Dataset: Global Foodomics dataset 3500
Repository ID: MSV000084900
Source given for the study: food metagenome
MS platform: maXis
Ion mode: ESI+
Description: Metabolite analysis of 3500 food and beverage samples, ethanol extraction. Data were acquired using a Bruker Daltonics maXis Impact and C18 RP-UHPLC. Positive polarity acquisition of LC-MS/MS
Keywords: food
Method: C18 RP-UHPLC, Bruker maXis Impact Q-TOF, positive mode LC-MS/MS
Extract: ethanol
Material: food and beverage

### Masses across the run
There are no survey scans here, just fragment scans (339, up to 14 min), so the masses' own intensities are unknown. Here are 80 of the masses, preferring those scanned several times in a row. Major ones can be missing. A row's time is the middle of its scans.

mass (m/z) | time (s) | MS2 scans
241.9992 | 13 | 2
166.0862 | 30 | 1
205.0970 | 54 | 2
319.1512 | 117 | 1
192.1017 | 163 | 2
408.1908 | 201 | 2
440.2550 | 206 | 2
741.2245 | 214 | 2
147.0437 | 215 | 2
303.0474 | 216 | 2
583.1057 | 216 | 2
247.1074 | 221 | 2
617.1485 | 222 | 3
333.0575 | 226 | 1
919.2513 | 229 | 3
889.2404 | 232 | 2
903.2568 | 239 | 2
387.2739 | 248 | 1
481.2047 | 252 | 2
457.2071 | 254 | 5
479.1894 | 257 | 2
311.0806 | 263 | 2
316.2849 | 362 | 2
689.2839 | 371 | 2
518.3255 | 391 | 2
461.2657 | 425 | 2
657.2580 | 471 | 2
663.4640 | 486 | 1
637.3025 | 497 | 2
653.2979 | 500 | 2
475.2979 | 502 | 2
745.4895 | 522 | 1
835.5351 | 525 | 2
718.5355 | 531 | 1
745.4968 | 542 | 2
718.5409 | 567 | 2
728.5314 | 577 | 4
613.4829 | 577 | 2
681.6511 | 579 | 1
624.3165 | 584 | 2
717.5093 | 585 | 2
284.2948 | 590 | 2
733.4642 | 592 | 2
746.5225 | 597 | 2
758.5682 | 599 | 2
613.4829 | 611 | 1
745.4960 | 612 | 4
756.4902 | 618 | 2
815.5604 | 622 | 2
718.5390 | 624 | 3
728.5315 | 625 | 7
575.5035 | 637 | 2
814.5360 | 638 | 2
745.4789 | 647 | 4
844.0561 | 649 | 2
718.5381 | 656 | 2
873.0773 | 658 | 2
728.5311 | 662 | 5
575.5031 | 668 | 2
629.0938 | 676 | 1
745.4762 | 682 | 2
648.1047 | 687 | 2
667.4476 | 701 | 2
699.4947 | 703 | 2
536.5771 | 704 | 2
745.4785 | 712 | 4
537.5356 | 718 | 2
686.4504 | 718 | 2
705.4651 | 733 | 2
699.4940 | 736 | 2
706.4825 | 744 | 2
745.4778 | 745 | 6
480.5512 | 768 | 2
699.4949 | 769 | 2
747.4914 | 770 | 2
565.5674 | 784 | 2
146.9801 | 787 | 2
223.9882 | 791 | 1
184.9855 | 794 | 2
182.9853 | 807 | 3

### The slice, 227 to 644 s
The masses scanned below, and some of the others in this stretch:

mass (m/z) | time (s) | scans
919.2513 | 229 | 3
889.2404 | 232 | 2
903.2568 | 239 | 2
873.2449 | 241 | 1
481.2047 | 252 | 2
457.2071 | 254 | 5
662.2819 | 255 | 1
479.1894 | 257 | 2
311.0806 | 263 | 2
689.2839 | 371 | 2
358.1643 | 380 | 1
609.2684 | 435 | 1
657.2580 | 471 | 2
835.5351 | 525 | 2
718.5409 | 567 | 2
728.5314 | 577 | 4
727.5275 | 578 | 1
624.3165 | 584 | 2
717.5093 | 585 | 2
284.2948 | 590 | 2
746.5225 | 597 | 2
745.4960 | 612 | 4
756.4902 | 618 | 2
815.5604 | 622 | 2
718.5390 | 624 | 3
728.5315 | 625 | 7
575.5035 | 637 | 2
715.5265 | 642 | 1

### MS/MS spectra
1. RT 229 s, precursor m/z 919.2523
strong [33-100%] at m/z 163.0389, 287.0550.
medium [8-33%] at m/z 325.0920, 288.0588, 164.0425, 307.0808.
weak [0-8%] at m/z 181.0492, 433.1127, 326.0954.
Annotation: Composition C42H47O23+; not identified further. Confidence 1.00. Likely class: Flavonoids.
Fragment ions:
325.0920 = C15H17O8+
307.0808 = C15H15O7+
287.0550 = C15H11O6+
181.0492 = C9H9O4+
163.0389 = C9H7O3+

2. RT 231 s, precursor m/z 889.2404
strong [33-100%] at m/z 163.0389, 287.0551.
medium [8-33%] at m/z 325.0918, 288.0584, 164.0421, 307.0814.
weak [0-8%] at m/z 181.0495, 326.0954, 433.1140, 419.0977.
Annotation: Level 3: related to the [M+H]+ ion of camellikaempferoside A, CC1OC(OCC2OC(Oc3c(-c4ccc(O)cc4)oc4cc(O)cc(O)c4c3=O)C(OC(=O)C=Cc3ccc(O)cc3)C(OC3OCC(O)C(O)C3O)C2O)C(O)C(O)C1O, with +O (+15.9949 Da). (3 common, 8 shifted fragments) Formula C41H44O22, [M+H]+. Suggests an extra oxygen (hydroxylated or oxidized form). The link is tentative.
Fragment ions:
325.0918 = C15H17O8+
307.0814 = C15H15O7+
287.0551 = C15H11O6+
181.0495 = C9H9O4+
163.0389 = C9H7O3+

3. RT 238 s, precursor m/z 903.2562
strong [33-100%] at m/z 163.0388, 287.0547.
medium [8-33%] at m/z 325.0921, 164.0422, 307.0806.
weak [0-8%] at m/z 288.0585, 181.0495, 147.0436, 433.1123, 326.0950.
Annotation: Ion C42H47O22+, likely [M+H]+ of C42H46O22; structure open. Confidence 0.99. Likely class: Flavonoids.
Fragment ions:
325.0921 = C15H17O8+
307.0806 = C15H15O7+
287.0547 = C15H11O6+
181.0495 = C9H9O4+
163.0388 = C9H7O3+
Structure candidates for C42H46O22 [M+H]+, most likely first:
24% CC1OC(Oc2cc(O)c3c(=O)c(OC4OC(C)C(O)C(O)C4OC4OC(COC(=O)C=Cc5ccc(O)c(O)c5)C(O)C(O)C4O)c(-c4ccc(O)cc4)oc3c2)C(O)C(O)C1O
8% CC1OC(Oc2cc(O)c3c(=O)c(OC4OC(COC(=O)C=Cc5ccc(O)c(O)c5)C(O)C(O)C4OC4OC(C)C(O)C(O)C4O)c(-c4ccc(O)cc4)oc3c2)C(O)C(O)C1O
7% CC1OC(Oc2cc(O)c3c(=O)c(OC4OC(C)C(O)C(OC5OC(COC(=O)C=Cc6ccc(O)c(O)c6)C(O)C(O)C5O)C4O)c(-c4ccc(O)cc4)oc3c2)C(O)C(O)C1O
61% something else

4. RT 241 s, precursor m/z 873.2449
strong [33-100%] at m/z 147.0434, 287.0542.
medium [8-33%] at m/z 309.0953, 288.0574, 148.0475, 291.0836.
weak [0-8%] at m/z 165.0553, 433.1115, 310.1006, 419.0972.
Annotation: [M+H]+ of C41H44O21: camellikaempferoside A, CC1OC(OCC2OC(Oc3c(-c4ccc(O)cc4)oc4cc(O)cc(O)c4c3=O)C(OC(=O)C=Cc3ccc(O)cc3)C(OC3OCC(O)C(O)C3O)C2O)C(O)C(O)C1O, or an isomer much like it. Confidence 0.97. Likely class: Flavonoids.
Fragment ions:
287.0542 = C15H11O6+
165.0553 = C9H9O3+
147.0434 = C9H7O2+
Structure candidates for C41H44O21 [M+H]+, most likely first:
11% camellikaempferoside A, CC1OC(OCC2OC(Oc3c(-c4ccc(O)cc4)oc4cc(O)cc(O)c4c3=O)C(OC(=O)C=Cc3ccc(O)cc3)C(OC3OCC(O)C(O)C3O)C2O)C(O)C(O)C1O
9% CC1OC(Oc2cc(O)c3c(=O)c(OC4OCC(O)C(O)C4OC4OC(COC(=O)C=Cc5ccc(O)cc5)C(O)C(O)C4O)c(-c4ccc(O)cc4)oc3c2)C(O)C(O)C1O
7% CC1OC(OC2C(Oc3c(-c4ccc(O)cc4)oc4cc(OC5OC(CO)C(O)C5O)cc(O)c4c3=O)OC(CO)C(O)C2OC(=O)C=Cc2ccc(O)cc2)C(O)C(O)C1O (in silico)
73% something else

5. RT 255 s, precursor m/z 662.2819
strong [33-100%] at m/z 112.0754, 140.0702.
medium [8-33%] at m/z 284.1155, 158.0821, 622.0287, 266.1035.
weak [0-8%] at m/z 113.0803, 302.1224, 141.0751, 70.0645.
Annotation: Fragments with one fitting formula: 140.0702 C7H10NO2+, 112.0754 C6H10NO+. No confident formula. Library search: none.

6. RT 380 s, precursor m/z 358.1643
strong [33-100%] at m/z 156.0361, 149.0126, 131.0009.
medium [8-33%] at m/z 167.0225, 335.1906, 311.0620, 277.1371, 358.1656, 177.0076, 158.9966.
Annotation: No confident formula. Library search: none.

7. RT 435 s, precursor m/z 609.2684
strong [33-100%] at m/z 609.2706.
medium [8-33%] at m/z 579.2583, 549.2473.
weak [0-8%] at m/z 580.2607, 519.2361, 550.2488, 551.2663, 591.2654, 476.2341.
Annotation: Precursor loses CH2O to 579.2583, C2H4O2 to 549.2473. No confident formula. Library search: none.

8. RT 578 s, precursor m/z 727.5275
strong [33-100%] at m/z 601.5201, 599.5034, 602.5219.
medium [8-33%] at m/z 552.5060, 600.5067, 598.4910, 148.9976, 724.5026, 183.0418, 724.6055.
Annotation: Composition C41H76O8P+; not identified further. This scan alone may not settle the call.

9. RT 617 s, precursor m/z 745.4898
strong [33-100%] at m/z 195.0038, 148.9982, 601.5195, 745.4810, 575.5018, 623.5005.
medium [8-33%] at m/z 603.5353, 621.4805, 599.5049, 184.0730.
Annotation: No confident formula. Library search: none.

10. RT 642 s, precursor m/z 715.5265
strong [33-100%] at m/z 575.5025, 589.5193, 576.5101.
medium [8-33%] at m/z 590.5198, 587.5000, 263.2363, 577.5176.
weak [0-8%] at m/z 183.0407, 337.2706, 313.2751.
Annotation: Best ion formula, uncertain: C40H76O8P+. Confidence 0.70.
Fragment ions:
589.5193 = C38H69O4+
577.5176 = C37H69O4+
576.5101 = C37H68O4+•
575.5025 = C37H67O4+
263.2363 = C18H31O+
183.0407 = C5H12O5P+
Structure candidates for C40H75O8P [M+H]+, most likely first:
6% CCCCCC=CCC=CCCCCCCCC(=O)OC(COC(=O)CCCCCCCCCCCCCCCC)COP(=O)(O)OCC
4% CCCCCC=CCC=CCCCCCCCC(=O)OC(COC(=O)CCCCCCCCCCCCCCC)COP(=O)(O)OCCC
90% something else

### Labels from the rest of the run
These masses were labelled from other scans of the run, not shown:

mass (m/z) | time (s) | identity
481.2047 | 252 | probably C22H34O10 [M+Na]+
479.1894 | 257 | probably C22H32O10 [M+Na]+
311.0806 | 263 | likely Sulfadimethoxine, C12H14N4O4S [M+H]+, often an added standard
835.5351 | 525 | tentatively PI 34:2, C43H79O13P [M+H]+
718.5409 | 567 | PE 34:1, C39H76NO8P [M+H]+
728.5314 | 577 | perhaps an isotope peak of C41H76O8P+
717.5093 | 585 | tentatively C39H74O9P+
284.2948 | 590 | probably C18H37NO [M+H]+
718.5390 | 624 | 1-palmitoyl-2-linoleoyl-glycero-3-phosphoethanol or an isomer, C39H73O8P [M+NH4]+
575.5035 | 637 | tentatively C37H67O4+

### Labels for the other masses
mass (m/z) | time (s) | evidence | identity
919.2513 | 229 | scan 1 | C42H47O23+
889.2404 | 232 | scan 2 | probably C41H44O22 [M+H]+
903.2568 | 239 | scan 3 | probably C42H46O22 [M+H]+
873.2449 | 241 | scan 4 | camellikaempferoside A or an isomer, C41H44O21 [M+H]+
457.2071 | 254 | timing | probably [M+H]+ of the molecule that gives 479.1894 (C22H32O10)
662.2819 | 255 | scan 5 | unknown
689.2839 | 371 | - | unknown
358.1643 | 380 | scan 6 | unknown
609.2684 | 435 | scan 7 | unknown
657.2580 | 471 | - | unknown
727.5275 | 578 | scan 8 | probably C41H76O8P+
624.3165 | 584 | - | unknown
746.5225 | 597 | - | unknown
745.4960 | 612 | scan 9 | unknown
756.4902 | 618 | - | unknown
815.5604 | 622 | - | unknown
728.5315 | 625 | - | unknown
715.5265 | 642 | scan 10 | tentatively C40H76O8P+

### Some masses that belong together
- At 257 s, 2 masses probably come from one molecule, C22H32O10: 479.1894 [M+Na]+ and 457.2071 [M+H]+.